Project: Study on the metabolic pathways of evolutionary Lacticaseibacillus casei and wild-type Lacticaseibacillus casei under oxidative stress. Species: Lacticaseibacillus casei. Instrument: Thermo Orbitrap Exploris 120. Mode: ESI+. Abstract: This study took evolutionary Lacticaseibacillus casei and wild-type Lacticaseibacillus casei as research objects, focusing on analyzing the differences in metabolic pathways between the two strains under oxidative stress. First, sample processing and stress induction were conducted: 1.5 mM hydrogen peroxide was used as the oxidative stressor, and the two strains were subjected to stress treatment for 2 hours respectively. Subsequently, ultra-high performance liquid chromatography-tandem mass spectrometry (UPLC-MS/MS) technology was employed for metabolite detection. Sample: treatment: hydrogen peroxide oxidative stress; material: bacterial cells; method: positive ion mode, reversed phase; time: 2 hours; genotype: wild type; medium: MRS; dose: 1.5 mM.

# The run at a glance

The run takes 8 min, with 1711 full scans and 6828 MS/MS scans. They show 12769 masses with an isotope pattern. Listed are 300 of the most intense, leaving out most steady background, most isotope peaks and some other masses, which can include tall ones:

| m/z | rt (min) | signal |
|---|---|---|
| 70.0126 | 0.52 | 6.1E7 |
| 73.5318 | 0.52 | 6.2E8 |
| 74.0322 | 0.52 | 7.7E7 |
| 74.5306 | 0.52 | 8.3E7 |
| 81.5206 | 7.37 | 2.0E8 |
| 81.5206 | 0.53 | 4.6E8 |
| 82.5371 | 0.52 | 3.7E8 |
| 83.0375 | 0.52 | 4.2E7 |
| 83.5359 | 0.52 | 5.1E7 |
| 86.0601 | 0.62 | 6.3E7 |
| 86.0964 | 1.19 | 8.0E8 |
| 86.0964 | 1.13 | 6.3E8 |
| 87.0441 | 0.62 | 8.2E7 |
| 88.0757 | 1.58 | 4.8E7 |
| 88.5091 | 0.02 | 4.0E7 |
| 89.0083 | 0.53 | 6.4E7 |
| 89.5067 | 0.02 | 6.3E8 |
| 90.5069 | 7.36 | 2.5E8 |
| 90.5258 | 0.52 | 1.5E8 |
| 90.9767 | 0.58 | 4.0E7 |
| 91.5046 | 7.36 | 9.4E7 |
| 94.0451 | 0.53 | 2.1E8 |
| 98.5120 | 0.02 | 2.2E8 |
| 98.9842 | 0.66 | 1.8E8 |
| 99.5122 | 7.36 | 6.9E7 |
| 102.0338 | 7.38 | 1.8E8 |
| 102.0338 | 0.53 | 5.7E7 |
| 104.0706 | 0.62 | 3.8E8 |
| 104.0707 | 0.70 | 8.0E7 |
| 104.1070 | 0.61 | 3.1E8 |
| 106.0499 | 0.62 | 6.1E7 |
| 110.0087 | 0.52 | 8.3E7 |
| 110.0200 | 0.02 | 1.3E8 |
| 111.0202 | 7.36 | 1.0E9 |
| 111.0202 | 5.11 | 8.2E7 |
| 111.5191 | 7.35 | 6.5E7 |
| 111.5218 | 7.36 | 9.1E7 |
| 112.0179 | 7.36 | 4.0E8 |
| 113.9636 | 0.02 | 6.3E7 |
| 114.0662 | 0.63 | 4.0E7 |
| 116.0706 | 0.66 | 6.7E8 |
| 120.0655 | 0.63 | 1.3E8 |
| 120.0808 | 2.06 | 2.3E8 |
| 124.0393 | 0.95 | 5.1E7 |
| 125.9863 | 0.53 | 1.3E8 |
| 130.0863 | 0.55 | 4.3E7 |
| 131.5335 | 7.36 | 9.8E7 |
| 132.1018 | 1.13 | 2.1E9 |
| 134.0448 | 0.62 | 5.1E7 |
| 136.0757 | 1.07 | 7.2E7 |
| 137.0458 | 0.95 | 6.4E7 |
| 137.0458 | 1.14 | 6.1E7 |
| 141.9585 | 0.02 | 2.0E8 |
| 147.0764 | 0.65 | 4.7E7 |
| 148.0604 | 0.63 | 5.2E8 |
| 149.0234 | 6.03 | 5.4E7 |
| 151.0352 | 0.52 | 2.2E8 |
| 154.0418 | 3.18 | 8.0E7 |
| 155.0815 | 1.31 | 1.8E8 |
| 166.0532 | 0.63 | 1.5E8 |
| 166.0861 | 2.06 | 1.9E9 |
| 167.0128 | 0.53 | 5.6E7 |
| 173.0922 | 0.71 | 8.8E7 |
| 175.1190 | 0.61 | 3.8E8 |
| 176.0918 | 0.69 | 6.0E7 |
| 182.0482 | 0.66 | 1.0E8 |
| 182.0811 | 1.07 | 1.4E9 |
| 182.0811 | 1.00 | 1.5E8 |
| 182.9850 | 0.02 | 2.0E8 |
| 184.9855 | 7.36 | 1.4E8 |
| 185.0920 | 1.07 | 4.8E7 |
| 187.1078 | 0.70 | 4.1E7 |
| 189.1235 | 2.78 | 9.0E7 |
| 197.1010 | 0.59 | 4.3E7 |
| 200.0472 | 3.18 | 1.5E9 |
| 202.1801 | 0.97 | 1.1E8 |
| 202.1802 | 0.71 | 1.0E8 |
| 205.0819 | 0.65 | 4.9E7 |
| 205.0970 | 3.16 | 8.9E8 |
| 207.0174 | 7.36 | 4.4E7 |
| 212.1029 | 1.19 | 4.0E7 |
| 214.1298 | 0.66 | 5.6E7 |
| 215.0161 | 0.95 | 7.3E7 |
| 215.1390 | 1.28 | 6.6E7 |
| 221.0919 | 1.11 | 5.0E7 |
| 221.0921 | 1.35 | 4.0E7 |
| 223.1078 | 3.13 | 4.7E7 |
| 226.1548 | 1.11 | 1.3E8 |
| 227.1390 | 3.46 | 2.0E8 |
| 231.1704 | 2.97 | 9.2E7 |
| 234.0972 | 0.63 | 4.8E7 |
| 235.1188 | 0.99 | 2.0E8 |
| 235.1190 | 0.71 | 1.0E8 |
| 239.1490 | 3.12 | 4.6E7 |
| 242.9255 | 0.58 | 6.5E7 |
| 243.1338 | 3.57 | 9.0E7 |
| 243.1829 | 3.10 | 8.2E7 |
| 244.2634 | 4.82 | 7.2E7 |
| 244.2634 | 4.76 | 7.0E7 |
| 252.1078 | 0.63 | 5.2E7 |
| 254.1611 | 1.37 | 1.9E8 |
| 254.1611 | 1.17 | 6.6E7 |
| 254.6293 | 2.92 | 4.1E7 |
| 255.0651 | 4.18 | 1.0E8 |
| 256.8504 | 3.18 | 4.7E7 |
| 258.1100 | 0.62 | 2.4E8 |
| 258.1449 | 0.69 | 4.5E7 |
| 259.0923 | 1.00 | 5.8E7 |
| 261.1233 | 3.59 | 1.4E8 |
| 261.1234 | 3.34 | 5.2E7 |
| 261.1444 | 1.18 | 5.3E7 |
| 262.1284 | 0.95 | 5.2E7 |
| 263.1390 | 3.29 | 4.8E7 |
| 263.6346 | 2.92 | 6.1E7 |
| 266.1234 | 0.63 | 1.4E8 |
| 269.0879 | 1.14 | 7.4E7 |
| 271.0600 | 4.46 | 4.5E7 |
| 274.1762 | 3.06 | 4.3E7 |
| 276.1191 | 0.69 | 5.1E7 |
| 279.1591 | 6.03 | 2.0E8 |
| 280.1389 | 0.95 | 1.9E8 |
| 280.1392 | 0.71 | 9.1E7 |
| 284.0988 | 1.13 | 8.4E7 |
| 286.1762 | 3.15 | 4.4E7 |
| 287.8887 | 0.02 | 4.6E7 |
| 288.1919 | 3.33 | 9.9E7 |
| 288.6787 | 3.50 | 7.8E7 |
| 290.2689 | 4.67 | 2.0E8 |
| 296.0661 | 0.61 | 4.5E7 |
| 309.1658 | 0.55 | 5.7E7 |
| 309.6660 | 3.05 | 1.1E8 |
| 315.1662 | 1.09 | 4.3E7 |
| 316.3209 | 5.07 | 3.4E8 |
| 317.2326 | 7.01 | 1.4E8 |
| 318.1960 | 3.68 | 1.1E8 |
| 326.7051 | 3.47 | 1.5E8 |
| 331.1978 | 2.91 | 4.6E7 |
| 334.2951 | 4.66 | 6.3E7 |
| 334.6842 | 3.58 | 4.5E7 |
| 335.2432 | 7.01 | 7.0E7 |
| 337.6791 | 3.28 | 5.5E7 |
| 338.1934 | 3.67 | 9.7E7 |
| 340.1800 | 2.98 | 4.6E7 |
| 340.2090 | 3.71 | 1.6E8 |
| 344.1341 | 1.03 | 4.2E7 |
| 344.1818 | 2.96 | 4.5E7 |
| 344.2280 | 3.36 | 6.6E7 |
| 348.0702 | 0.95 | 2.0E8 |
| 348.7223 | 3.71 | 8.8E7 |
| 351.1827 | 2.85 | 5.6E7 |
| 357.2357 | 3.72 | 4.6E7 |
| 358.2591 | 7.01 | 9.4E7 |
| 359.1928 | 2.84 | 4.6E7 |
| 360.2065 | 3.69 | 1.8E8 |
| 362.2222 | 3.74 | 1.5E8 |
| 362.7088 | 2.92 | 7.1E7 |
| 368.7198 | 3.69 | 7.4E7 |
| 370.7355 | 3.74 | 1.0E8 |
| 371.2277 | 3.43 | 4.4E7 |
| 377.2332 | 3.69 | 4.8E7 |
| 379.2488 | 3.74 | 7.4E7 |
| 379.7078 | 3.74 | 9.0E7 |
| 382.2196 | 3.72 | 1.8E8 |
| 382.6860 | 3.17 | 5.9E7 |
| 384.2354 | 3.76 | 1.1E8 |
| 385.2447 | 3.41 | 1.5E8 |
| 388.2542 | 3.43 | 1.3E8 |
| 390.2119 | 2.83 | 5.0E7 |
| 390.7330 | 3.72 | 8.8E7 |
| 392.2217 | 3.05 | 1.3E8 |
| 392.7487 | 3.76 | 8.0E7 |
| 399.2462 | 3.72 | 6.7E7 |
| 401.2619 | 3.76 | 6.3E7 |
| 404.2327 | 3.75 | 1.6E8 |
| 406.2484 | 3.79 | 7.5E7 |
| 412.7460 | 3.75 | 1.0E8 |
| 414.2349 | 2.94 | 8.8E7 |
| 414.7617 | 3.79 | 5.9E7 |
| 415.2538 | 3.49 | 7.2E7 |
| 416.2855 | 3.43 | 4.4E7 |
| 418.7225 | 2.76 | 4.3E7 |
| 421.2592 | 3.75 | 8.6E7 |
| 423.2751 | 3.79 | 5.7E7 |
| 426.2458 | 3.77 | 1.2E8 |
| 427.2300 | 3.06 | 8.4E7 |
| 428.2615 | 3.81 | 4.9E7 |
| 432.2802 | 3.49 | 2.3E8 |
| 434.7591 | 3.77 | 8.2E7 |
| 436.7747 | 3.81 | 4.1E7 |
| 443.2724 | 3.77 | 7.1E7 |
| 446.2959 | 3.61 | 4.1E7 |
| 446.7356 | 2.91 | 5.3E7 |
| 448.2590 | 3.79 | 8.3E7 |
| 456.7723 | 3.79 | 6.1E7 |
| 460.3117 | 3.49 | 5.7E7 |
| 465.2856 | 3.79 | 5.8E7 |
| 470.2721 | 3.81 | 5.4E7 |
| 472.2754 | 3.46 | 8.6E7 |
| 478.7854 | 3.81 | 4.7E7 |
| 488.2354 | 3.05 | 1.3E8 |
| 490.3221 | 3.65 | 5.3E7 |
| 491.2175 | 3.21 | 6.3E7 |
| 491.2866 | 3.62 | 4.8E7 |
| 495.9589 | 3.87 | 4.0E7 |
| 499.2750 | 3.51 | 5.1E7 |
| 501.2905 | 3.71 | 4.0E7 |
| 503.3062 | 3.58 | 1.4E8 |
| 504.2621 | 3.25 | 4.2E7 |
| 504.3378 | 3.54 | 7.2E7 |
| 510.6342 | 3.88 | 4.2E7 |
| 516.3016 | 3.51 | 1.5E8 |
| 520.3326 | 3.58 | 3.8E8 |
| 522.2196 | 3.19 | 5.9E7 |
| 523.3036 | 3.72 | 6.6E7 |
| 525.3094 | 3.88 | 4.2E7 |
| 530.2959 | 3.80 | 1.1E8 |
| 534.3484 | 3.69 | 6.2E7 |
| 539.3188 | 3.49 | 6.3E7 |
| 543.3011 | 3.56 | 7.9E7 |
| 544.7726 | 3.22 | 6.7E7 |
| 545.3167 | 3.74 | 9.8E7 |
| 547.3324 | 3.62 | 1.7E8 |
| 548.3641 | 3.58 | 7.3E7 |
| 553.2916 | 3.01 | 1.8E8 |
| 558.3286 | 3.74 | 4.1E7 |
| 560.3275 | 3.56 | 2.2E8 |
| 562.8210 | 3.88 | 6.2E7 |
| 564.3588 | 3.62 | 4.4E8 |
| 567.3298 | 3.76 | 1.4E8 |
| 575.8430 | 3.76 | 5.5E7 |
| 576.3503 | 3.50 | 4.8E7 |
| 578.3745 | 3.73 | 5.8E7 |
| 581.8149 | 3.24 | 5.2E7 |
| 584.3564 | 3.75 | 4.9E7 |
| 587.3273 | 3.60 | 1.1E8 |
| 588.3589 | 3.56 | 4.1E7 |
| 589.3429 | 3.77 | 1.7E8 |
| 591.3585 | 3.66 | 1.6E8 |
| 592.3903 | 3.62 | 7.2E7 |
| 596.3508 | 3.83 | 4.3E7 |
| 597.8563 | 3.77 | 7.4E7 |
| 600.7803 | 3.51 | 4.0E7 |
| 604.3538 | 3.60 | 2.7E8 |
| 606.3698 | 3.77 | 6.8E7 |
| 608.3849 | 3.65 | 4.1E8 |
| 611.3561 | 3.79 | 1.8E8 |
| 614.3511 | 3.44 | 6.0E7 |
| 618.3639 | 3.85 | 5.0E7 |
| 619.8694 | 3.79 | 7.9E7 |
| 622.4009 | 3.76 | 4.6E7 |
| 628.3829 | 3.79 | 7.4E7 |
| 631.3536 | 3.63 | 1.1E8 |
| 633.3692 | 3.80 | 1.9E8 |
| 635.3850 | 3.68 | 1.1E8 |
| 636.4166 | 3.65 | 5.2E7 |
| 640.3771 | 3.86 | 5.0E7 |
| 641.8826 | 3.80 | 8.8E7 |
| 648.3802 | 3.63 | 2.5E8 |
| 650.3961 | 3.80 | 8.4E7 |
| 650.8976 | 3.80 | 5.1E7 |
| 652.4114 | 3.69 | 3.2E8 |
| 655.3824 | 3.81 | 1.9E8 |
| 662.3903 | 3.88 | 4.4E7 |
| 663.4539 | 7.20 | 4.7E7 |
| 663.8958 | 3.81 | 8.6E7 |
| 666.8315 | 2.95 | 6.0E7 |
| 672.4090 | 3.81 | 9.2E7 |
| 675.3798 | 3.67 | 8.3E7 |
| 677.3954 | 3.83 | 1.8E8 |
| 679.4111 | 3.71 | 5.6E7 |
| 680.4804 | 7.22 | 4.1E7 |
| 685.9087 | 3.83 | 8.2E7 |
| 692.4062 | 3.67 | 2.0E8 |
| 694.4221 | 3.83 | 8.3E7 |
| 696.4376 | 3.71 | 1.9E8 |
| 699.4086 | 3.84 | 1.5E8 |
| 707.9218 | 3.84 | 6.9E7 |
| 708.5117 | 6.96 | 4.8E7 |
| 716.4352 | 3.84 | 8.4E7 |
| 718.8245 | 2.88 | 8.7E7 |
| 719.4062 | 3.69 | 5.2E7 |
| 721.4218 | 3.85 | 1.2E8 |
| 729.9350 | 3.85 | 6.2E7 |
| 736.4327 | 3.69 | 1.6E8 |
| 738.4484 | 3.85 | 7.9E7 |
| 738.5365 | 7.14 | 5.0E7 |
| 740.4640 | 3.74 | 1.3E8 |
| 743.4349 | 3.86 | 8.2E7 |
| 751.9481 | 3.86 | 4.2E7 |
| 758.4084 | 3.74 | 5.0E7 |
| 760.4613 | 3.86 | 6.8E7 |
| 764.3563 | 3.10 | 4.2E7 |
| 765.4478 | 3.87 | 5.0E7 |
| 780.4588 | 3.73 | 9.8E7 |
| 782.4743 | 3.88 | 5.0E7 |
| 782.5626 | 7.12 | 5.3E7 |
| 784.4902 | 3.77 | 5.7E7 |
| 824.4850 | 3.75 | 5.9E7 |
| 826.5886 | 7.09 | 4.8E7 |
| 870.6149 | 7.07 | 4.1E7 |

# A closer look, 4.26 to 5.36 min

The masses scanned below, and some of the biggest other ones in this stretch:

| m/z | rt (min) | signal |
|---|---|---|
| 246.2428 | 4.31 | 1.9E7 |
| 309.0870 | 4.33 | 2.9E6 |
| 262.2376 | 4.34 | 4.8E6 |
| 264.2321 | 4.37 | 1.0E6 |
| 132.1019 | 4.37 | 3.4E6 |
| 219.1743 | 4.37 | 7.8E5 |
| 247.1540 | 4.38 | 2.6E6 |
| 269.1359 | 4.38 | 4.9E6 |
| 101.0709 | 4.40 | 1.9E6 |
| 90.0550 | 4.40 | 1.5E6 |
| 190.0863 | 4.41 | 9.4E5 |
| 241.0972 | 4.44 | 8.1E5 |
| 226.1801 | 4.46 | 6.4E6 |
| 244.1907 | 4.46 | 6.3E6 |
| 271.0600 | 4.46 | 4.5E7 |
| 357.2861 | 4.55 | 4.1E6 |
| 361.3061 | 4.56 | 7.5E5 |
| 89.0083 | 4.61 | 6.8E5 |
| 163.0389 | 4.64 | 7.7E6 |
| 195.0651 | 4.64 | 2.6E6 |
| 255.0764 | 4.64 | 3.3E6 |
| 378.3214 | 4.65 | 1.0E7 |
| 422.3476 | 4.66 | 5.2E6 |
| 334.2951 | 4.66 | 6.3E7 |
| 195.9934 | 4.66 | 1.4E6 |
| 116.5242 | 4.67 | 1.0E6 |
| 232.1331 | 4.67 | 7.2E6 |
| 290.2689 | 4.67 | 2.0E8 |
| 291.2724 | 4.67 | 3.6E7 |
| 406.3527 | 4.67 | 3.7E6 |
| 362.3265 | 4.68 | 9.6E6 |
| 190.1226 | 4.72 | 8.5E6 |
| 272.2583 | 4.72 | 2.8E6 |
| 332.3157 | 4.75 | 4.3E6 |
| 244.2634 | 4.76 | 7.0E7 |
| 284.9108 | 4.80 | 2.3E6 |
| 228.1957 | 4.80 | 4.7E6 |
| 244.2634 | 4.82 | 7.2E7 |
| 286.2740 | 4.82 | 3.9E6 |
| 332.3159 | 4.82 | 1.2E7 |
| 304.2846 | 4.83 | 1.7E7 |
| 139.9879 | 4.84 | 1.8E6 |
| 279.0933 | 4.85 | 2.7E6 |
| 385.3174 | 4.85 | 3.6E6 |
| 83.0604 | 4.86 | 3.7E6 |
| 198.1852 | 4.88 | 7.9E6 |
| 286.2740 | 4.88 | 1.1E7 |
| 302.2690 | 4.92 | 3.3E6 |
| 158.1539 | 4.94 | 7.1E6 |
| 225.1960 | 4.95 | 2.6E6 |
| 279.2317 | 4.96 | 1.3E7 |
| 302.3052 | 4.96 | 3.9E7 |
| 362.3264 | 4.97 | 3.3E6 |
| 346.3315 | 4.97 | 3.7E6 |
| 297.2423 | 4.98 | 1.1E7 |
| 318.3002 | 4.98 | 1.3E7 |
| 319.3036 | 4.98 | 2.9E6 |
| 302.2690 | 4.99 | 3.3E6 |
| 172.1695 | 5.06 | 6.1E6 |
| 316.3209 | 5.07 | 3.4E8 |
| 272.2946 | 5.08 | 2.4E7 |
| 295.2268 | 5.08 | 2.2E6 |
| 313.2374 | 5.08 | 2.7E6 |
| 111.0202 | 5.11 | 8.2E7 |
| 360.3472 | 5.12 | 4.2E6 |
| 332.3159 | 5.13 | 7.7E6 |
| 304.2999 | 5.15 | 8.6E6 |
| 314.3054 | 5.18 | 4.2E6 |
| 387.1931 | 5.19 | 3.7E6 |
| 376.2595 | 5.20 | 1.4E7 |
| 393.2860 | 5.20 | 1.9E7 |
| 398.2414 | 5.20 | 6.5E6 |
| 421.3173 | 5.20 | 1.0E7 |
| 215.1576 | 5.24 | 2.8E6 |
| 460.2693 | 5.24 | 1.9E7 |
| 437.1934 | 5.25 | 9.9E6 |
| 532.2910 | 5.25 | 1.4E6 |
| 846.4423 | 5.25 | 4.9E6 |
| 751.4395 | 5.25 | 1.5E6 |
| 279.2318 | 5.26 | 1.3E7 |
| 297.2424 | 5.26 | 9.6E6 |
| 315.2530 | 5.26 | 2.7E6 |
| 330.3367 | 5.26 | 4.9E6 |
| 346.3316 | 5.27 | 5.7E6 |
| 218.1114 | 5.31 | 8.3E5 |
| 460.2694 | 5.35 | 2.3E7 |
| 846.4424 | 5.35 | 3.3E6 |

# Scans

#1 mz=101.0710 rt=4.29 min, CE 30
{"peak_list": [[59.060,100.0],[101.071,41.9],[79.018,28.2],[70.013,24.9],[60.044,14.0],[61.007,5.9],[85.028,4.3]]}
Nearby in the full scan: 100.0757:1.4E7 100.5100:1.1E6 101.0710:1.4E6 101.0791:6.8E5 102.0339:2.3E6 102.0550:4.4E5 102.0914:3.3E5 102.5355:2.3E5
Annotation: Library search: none. Ranked ion formulas (unconfirmed): C4H9N2O+ 0.41. Mass differences fit C2H2O to 59.060. By mass alone: 60.044 C2H6NO+, 59.060 C2H7N2+. The spectrum may be mixed.

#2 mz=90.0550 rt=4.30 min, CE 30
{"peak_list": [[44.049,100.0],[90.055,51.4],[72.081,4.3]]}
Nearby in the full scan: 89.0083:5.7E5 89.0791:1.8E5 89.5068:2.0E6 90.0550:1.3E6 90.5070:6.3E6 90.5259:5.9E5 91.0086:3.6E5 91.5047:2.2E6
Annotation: [M+H]+ of C3H7NO2; best candidate, uncertain: Alanine, CC(N)C(=O)O. (p = 0.51) Class: Carboxylic acids and derivatives. The spectrum may be mixed.
Peak assignments: 44.049 = C2H6N+ loss of CH2O2 | 90.055 = C3H8NO2+ precursor
Chance of each structure for C3H7NO2 [M+H]+: Alanine, CC(N)C(=O)O: 51% | Sarcosine, CNCC(=O)O: 13% | none of these: 36%

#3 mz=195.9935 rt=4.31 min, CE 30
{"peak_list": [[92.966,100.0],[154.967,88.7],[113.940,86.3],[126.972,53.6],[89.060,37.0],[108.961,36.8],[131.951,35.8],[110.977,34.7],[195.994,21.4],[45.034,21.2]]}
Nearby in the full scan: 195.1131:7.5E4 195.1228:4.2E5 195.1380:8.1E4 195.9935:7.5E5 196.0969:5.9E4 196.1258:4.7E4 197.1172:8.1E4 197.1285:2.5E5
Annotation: Reads as inorganic or metal-containing ion. (p = 0.80)

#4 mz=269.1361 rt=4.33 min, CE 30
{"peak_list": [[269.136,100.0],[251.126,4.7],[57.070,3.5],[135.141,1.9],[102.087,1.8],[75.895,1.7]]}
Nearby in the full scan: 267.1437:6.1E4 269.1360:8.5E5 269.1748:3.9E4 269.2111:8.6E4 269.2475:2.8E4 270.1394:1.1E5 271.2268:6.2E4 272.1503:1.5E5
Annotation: Best ion formula, uncertain: C12H22NaO5+. (p = 0.68).
Peak assignments: 57.070 = C4H9+ | 251.126 = C12H20NaO4+ loss of H2O | 269.136 = C12H22NaO5+ precursor

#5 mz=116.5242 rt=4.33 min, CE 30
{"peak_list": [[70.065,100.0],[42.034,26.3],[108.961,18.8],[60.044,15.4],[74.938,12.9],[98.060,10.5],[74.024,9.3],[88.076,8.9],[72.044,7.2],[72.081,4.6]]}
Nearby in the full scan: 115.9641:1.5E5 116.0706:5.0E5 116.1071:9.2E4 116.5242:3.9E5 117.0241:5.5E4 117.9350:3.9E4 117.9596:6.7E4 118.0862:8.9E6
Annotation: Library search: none. Formula: undetermined. The spectrum may be mixed.

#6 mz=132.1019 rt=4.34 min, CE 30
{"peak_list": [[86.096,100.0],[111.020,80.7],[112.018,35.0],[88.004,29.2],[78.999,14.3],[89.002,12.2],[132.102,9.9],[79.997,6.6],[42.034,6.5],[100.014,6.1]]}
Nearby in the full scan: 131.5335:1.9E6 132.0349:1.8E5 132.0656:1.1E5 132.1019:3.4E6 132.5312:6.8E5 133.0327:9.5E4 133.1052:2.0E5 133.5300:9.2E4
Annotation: Ion formula C6H14NO2+; adduct and structure open. A better scan would help confirm this. Some main peaks are unassigned, so the spectrum may be mixed.

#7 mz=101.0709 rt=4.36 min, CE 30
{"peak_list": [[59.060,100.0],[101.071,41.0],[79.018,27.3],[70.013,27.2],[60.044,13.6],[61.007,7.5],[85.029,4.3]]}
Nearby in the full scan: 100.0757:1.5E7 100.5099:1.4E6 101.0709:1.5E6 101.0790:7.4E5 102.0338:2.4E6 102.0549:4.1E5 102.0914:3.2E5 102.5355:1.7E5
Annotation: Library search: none. Ranked ion formulas (unconfirmed): C4H9N2O+ 0.45. Mass differences fit C2H2O to 59.060. By mass alone: 60.044 C2H6NO+, 59.060 C2H7N2+. The spectrum may be mixed.

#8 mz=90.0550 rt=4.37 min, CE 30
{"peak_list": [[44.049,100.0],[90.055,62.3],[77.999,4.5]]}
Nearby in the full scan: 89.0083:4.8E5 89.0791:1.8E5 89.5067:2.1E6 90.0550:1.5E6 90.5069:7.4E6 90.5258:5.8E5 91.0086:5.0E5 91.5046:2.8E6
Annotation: Likely formula C3H7NO2 ([M+H]+, ion C3H8NO2+). (p = 1.00).
Peak assignments: 44.049 = C2H6N+ loss of CH2O2 | 90.055 = C3H8NO2+ precursor
Chance of each structure for C3H7NO2 [M+H]+: Alanine, CC(N)C(=O)O: 29% | Sarcosine, CNCC(=O)O: 12% | none of these: 59%

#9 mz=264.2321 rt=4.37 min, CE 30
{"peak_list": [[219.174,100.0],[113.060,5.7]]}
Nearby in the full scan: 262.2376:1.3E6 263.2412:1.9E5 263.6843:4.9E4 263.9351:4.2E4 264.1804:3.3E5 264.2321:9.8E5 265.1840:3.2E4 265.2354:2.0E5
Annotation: Ion formula C17H30NO+; adduct and structure open. (p = 0.99). Class: Benzene and substituted derivatives.
Peak assignments: 219.174 = C15H23O+ loss of C2H7N

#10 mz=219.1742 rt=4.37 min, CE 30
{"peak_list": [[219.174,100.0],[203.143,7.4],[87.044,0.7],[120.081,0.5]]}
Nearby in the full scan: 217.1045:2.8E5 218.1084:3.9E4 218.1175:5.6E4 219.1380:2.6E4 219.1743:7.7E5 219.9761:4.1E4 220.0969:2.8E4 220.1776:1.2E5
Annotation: Ion formula C15H23O+; adduct and structure open. Possibly formed in the source. (p = 0.96).
Peak assignments: 203.143 = C14H19O+ loss of CH4 | 219.174 = C15H23O+ precursor

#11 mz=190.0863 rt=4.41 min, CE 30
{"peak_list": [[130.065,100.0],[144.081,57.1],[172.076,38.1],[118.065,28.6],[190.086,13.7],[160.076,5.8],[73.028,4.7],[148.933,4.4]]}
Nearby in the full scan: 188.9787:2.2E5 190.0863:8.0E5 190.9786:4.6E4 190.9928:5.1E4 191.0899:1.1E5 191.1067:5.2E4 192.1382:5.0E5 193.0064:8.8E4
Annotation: Likely formula C11H11NO2 ([M+H]+, ion C11H12NO2+). (p = 0.91). Class: Indoles and derivatives.
Peak assignments: 73.028 = C3H5O2+ loss of C8H7N | 118.065 = C8H8N+ loss of C3H4O2 | 130.065 = C9H8N+ loss of C2H4O2 | 144.081 = C10H10N+ loss of CH2O2 | 160.076 = C10H10NO+ loss of CH2O | 172.076 = C11H10NO+ loss of H2O | 190.086 = C11H12NO2+ precursor
Chance of each structure for C11H11NO2 [M+H]+: 2-hydroxy-3-(1H-indol-3-yl)propanal, O=CC(O)Cc1c[nH]c2ccccc12: 25% | 2-hydroxy-3-(1H-indol-2-yl)propanal, O=CC(O)Cc1cc2ccccc2[nH]1: 5% | none of these: 70%

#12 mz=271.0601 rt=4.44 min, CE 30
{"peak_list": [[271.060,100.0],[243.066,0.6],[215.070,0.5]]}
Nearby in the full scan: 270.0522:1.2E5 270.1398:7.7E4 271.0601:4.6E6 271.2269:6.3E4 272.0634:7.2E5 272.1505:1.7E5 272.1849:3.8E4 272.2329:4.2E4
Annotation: Ion formula C15H11O5+; adduct and structure open. (p = 1.00).
Peak assignments: 215.070 = C13H11O3+ loss of C2O2 | 243.066 = C14H11O4+ loss of CO | 271.060 = C15H11O5+ precursor

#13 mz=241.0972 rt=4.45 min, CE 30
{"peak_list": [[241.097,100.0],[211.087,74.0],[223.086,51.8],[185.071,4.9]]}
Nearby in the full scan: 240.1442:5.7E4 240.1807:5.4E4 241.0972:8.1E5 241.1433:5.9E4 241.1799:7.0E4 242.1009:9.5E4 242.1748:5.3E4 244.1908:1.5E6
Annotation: Likely formula C14H12N2O2 ([M+H]+, ion C14H13N2O2+). (p = 1.00).
Peak assignments: 185.071 = C11H9N2O+ loss of C3H4O | 211.087 = C13H11N2O+ loss of CH2O | 223.086 = C14H11N2O+ loss of H2O | 241.097 = C14H13N2O2+ precursor
Chance of each structure for C14H12N2O2 [M+H]+: 3-hydroxy-1-(9H-pyrido[3,4-b]indol-1-yl)propan-1-one, O=C(CCO)c1nccc2c1[nH]c1ccccc12 (in silico): 21% | none of these: 79%

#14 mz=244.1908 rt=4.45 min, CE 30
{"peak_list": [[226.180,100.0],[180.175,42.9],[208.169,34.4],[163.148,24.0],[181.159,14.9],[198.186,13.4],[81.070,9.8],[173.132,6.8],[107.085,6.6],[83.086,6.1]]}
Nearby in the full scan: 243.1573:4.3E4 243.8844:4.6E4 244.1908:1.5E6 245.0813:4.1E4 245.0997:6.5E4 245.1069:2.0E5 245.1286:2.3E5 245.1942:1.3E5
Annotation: Likely formula C13H25NO3 ([M+H]+, ion C13H26NO3+). (p = 0.97). Class: Fatty Acyls.
Peak assignments: 81.070 = C6H9+ loss of C7H17NO3 | 83.086 = C6H11+ loss of C7H15NO3 | 107.085 = C8H11+ | 163.148 = C12H19+ | 173.132 = C13H17+ | 180.175 = C12H22N+ loss of CH2O2 + H2O | 181.159 = C12H21O+ loss of CH5NO2 | 208.169 = C13H22NO+ loss of 2 H2O | 226.180 = C13H24NO2+ loss of H2O
Chance of each structure for C13H25NO3 [M+H]+: 13-amino-13-oxotridecanoic acid, NC(=O)CCCCCCCCCCCC(=O)O (in silico): 21% | none of these: 79%

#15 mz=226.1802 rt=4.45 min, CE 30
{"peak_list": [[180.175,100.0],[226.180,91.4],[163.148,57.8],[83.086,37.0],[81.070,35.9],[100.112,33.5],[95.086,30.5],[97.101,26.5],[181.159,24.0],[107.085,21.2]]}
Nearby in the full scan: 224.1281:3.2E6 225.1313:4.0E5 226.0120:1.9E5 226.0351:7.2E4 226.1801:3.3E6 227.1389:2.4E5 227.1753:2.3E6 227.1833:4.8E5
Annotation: Elutes with scan 14, and the two masses fit one molecule, C13H25NO3, as [M+H]+ there and [M+H-H2O]+ here. That would make the ion C13H24NO2+.
Peak assignments: 81.070 = C6H9+ loss of C7H15NO2 | 83.086 = C6H11+ loss of C7H13NO2 | 95.086 = C7H11+ loss of C6H13NO2 | 97.101 = C7H13+ loss of C6H11NO2 | 100.112 = C6H14N+ loss of C7H10O2 | 107.085 = C8H11+ loss of C5H13NO2 | 163.148 = C12H19+ loss of CH5NO2 | 180.175 = C12H22N+ loss of CH2O2 | 181.159 = C12H21O+ loss of CH3NO | 226.180 = C13H24NO2+ precursor

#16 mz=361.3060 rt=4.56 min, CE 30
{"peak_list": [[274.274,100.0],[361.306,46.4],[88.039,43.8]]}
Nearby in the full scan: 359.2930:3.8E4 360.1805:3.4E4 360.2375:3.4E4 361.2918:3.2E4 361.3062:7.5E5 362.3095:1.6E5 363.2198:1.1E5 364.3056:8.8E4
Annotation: Best ion formula, uncertain: C19H41N2O4+. (p = 0.71).
Peak assignments: 88.039 = C3H6NO2+ | 274.274 = C16H36NO2+ loss of C3H5NO2 | 361.306 = C19H41N2O4+ precursor

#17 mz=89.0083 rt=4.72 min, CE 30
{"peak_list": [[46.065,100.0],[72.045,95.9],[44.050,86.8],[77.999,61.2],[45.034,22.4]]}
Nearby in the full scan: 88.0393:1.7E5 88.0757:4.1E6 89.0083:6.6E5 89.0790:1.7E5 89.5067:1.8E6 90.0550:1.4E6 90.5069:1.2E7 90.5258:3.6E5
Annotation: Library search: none. Formula: undetermined. The spectrum may be mixed.

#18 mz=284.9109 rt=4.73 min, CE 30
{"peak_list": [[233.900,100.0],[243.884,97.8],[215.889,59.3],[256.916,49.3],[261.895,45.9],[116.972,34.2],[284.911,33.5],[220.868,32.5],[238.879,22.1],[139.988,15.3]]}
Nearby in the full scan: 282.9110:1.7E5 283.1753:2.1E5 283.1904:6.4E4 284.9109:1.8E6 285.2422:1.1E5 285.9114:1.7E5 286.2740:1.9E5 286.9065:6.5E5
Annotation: Reads as inorganic or metal-containing ion. (p = 0.80)

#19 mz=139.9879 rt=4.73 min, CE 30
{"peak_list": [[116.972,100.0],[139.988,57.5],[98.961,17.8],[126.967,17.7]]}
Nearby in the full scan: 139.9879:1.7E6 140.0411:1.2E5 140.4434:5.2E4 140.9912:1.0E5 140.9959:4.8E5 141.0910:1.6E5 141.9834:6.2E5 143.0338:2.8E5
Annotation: Reads as inorganic or metal-containing ion. (p = 0.80)

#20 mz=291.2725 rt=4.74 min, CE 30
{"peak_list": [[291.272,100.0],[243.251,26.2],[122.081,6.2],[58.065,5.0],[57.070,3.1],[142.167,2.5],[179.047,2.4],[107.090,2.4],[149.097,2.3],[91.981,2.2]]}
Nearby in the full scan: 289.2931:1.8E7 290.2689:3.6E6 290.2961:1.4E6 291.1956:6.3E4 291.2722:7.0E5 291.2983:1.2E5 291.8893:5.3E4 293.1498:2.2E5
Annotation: Ion formula C16H36NO3+; adduct and structure open. What was isolated is the M+1 isotope of that ion.

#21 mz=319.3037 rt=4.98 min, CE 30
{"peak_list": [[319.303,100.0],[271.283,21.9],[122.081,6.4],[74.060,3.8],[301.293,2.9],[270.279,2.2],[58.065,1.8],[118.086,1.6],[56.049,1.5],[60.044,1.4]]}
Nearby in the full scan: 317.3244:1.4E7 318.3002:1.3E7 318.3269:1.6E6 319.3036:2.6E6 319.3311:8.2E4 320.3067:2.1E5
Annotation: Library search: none. Formula: undetermined. Mass differences fit H2O to 301.293. By mass alone: 118.086 C5H12NO2+, 74.060 C3H8NO+, 60.044 C2H6NO+, 58.065 C3H8N+, 56.049 C3H6N+.

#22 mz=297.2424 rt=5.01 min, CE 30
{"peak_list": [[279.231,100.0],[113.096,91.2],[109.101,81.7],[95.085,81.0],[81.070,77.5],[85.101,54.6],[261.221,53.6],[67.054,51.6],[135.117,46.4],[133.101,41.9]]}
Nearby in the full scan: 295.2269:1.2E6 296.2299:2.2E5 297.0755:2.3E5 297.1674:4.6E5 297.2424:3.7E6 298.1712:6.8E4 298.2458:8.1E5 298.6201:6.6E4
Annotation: Ion formula C18H33O3+; adduct and structure open. (p = 1.00).
Peak assignments: 67.054 = C5H7+ | 81.070 = C6H9+ | 85.101 = C6H13+ | 95.085 = C7H11+ | 109.101 = C8H13+ loss of C10H20O3 | 113.096 = C7H13O+ loss of C11H20O2 | 133.101 = C10H13+ | 135.117 = C10H15+ loss of C8H18O3 | 261.221 = C18H29O+ loss of 2 H2O | 279.231 = C18H31O2+ loss of H2O

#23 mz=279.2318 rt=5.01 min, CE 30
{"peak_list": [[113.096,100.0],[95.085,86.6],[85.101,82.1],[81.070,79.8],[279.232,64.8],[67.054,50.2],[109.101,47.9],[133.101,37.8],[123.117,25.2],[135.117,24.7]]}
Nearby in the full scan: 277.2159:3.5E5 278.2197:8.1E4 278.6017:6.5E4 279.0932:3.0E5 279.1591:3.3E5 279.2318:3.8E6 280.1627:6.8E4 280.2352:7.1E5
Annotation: Ion formula C18H31O2+; adduct and structure open. (p = 1.00). Class: Fatty Acyls.
Peak assignments: 67.054 = C5H7+ | 81.070 = C6H9+ loss of C12H22O2 | 85.101 = C6H13+ loss of C12H18O2 | 95.085 = C7H11+ loss of C11H20O2 | 109.101 = C8H13+ loss of C10H18O2 | 113.096 = C7H13O+ loss of C11H18O | 123.117 = C9H15+ loss of C9H16O2 | 133.101 = C10H13+ loss of C8H18O2 | 135.117 = C10H15+ loss of C8H16O2 | 279.232 = C18H31O2+ precursor

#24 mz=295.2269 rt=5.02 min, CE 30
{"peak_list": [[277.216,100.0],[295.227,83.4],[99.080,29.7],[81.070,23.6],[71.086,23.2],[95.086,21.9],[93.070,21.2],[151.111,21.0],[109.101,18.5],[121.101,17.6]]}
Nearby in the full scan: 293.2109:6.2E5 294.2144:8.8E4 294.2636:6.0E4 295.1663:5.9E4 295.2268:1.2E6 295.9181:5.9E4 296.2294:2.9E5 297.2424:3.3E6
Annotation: Ion formula C18H31O3+; adduct and structure open. (p = 1.00). Class: Fatty Acyls.
Peak assignments: 71.086 = C5H11+ | 81.070 = C6H9+ | 93.070 = C7H9+ | 95.086 = C7H11+ | 99.080 = C6H11O+ loss of C12H20O2 | 109.101 = C8H13+ loss of C10H18O3 | 121.101 = C9H13+ loss of C9H18O3 | 151.111 = C10H15O+ loss of C8H16O2 | 277.216 = C18H29O2+ loss of H2O | 295.227 = C18H31O3+ precursor

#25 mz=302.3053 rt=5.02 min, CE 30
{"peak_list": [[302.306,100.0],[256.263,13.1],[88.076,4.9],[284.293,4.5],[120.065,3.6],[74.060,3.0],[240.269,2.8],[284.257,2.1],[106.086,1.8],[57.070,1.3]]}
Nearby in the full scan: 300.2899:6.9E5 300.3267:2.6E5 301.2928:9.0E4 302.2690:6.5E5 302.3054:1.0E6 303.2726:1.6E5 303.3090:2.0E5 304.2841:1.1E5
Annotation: Ion formula C18H40NO2+; adduct and structure open. (p = 1.00).
Peak assignments: 57.070 = C4H9+ | 74.060 = C3H8NO+ | 88.076 = C4H10NO+ | 106.086 = C4H12NO2+ loss of C14H28 | 240.269 = C16H34N+ loss of C2H6O2 | 256.263 = C16H34NO+ loss of C2H6O | 302.306 = C18H40NO2+ precursor

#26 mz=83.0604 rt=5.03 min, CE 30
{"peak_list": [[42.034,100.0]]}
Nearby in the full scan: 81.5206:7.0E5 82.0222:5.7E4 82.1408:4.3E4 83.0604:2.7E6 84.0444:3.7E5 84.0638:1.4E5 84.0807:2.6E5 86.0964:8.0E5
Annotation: Ion formula C4H7N2+; adduct and structure open. (p = 0.99).
Peak assignments: 42.034 = C2H4N+ loss of C2H3N

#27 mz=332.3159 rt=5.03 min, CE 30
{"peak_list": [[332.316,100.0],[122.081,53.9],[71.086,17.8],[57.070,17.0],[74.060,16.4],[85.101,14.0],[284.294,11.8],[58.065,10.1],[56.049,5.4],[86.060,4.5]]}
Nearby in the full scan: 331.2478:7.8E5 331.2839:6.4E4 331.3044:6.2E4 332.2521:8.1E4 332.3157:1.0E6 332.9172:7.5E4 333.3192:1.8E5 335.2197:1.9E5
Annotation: Ion formula C19H42NO3+; adduct and structure open. (p = 0.95). Class: Organonitrogen compounds.
Peak assignments: 56.049 = C3H6N+ | 57.070 = C4H9+ | 58.065 = C3H8N+ | 71.086 = C5H11+ | 74.060 = C3H8NO+ | 85.101 = C6H13+ | 86.060 = C4H8NO+ | 122.081 = C4H12NO3+ | 284.294 = C18H38NO+ loss of CH4O2 | 332.316 = C19H42NO3+ precursor

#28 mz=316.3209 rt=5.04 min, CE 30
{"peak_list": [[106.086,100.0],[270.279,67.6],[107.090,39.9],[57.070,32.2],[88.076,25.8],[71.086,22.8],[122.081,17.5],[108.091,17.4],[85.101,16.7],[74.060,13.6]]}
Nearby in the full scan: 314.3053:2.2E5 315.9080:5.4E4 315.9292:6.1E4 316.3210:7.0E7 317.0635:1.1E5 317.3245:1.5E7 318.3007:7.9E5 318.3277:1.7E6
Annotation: Ion formula C19H42NO2+; adduct and structure open. (p = 0.99).
Peak assignments: 57.070 = C4H9+ | 71.086 = C5H11+ | 85.101 = C6H13+ | 270.279 = C17H36NO+ loss of C2H6O

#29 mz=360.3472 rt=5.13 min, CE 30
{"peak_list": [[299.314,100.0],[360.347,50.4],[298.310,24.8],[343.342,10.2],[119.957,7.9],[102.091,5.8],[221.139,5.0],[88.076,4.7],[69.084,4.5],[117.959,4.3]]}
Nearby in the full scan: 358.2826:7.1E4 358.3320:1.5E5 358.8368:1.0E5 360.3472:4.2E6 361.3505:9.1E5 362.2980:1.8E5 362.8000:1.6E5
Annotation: Ion formula C21H46NO3+; adduct and structure open. A better scan would help confirm this. Some main peaks are unassigned, so the spectrum may be mixed.

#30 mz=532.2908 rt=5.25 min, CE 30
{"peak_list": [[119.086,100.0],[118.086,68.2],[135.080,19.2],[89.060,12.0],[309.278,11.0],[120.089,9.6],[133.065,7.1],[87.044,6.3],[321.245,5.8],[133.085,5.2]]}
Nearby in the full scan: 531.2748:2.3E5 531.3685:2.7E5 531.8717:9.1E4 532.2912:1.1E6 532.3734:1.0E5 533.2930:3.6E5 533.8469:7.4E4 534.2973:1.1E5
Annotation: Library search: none. Ranked ion formulas (unconfirmed): C29H42NO8+ 0.84. If C29H42NO8+: fragment formulas: 309.278 C20H37O2+, 135.080 C9H11O+, 133.065 C9H9O+, 119.086 C9H11+, 87.044 C4H7O2+.

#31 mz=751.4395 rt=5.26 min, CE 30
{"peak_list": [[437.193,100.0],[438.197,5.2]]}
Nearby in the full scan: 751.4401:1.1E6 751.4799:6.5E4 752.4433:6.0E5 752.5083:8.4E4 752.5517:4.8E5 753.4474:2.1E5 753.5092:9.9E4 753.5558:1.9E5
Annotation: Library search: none. Formula: undetermined.

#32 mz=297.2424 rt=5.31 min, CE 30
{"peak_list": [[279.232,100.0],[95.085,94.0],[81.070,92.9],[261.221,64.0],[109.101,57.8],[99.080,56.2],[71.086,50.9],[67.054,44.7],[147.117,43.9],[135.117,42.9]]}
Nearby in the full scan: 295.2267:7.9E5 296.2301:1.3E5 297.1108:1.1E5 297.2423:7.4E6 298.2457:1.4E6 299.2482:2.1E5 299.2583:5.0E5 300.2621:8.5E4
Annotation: A weak lead: FA 18:1;O2, C18H34O4, [M+H-H2O]+. (p = 0.54).
Peak assignments: 67.054 = C5H7+ | 71.086 = C5H11+ | 81.070 = C6H9+ | 95.085 = C7H11+ | 99.080 = C6H11O+ loss of C12H22O2 | 109.101 = C8H13+ loss of C10H20O3 | 135.117 = C10H15+ loss of C8H18O3 | 147.117 = C11H15+ | 261.221 = C18H29O+ loss of 2 H2O | 279.232 = C18H31O2+ loss of H2O

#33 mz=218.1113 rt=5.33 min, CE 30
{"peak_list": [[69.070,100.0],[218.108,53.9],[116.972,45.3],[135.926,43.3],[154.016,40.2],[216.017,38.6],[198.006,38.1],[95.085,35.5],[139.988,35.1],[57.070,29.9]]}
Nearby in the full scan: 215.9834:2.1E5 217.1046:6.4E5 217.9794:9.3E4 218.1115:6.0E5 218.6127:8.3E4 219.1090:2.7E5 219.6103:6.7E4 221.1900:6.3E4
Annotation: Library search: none. Formula: undetermined.

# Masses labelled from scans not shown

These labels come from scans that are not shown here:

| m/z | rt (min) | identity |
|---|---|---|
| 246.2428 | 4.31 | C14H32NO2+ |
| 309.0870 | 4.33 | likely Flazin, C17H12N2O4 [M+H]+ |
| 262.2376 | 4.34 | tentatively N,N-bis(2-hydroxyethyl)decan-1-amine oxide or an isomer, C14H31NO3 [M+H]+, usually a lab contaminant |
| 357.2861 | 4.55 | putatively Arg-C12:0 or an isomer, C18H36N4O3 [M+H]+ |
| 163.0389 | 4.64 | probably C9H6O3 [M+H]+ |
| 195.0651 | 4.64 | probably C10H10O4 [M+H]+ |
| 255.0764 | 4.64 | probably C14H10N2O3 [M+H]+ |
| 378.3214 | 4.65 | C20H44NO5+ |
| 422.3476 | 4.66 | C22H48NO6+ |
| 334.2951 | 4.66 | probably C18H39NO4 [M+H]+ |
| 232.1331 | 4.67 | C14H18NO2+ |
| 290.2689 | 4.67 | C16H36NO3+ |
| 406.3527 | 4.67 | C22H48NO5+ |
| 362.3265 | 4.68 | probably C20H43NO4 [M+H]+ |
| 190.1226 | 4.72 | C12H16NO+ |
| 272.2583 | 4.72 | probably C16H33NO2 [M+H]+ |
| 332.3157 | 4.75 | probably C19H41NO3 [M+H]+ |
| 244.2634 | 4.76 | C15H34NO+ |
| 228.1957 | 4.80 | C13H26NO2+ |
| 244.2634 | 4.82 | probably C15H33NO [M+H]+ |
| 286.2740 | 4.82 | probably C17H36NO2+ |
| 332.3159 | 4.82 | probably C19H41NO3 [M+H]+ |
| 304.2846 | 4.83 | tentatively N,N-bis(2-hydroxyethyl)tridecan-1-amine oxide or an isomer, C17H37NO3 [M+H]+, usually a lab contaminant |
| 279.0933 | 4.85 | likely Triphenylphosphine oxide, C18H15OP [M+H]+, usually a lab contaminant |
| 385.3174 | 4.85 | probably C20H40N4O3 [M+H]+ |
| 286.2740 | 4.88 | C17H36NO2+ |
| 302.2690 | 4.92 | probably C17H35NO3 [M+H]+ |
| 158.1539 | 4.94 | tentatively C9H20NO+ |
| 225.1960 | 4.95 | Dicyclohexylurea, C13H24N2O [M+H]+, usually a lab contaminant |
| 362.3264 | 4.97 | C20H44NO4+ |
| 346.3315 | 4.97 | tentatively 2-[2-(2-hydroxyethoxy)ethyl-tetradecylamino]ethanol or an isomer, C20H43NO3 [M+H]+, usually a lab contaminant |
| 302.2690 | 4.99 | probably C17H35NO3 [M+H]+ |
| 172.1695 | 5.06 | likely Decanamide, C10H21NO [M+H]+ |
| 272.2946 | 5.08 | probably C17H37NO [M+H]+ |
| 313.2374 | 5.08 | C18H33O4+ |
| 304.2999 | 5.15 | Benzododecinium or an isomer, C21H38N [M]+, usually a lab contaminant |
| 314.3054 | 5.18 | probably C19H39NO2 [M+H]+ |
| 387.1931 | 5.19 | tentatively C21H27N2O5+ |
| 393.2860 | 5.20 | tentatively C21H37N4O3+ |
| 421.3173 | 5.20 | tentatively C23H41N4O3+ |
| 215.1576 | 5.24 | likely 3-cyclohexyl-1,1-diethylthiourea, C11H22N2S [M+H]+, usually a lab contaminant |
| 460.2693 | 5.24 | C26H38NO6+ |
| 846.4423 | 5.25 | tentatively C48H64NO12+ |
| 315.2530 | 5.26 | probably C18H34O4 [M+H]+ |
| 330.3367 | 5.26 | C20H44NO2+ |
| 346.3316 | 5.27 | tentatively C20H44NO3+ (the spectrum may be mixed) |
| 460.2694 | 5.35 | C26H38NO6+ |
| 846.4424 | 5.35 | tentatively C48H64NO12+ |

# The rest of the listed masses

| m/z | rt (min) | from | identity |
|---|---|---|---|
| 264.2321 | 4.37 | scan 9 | C17H30NO+ |
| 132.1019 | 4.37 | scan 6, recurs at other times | probably C6H14NO2+ (the spectrum may be mixed) (perhaps background, or a peak's tail) |
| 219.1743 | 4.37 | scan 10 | C15H23O+ |
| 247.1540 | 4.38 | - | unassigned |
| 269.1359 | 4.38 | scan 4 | tentatively C12H22NaO5+ |
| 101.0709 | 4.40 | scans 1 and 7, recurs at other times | unassigned (perhaps background, or a peak's tail) |
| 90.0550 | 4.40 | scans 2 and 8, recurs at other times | tentatively Alanine, C3H7NO2 [M+H]+ (the spectrum may be mixed) (perhaps background, or a peak's tail) |
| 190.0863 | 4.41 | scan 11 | probably C11H11NO2 [M+H]+ |
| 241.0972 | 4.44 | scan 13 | probably C14H12N2O2 [M+H]+ |
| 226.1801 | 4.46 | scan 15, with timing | probably [M+H-H2O]+ of the molecule that gives 244.1907 (C13H25NO3) |
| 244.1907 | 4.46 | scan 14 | probably C13H25NO3 [M+H]+ |
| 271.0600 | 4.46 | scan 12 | C15H11O5+ |
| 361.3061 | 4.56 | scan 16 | tentatively C19H41N2O4+ |
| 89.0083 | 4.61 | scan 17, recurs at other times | unassigned (perhaps background, or a peak's tail) |
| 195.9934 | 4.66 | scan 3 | probably an inorganic or metal-containing ion |
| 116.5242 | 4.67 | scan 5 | unassigned |
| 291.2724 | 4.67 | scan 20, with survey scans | probably an isotope peak of 290.2689 |
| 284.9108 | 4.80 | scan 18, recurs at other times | probably an inorganic or metal-containing ion (perhaps background, or a peak's tail) |
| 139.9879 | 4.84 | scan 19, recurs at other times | probably an inorganic or metal-containing ion (perhaps background, or a peak's tail) |
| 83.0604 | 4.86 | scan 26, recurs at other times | C4H7N2+ (perhaps background, or a peak's tail) |
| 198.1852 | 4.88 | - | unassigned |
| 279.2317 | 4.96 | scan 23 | C18H31O2+ |
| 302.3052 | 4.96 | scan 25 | C18H40NO2+ |
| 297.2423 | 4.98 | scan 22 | C18H33O3+ |
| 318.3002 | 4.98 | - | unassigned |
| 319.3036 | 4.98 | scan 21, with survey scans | probably an isotope peak of 318.3002 |
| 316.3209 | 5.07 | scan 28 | C19H42NO2+ |
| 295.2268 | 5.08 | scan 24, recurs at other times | C18H31O3+ (perhaps background, or a peak's tail) |
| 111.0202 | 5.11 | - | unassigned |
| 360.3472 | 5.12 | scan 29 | probably C21H46NO3+ (the spectrum may be mixed) |
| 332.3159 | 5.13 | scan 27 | C19H42NO3+ |
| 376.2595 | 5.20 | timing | probably [M+H]+ of the molecule that gives 393.2860 (tentatively C21H33N3O3) |
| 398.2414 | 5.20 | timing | probably [M+Na]+ of the molecule that gives 393.2860 (tentatively C21H33N3O3) |
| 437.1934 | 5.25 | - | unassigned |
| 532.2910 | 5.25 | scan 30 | unassigned |
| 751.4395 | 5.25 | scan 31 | unassigned |
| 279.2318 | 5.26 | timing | probably [M+H-2H2O]+ of the molecule that gives 297.2424 (tentatively FA 18:1;O2) |
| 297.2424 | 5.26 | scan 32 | tentatively FA 18:1;O2, C18H34O4 [M+H-H2O]+ |
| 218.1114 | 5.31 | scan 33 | unassigned |

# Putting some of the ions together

- At 4.46 min, 2 masses probably come from one molecule, C13H25NO3: 244.1907 [M+H]+ and 226.1801 [M+H-H2O]+.
- At 5.20 min, 3 masses probably come from one molecule, C21H33N3O3: 393.2860 [M+NH4]+, 376.2595 [M+H]+ and 398.2414 [M+Na]+.
- At 5.26 min, 2 masses probably come from one molecule, tentatively FA 18:1;O2 (C18H34O4): 297.2424 [M+H-H2O]+ and 279.2318 [M+H-2H2O]+.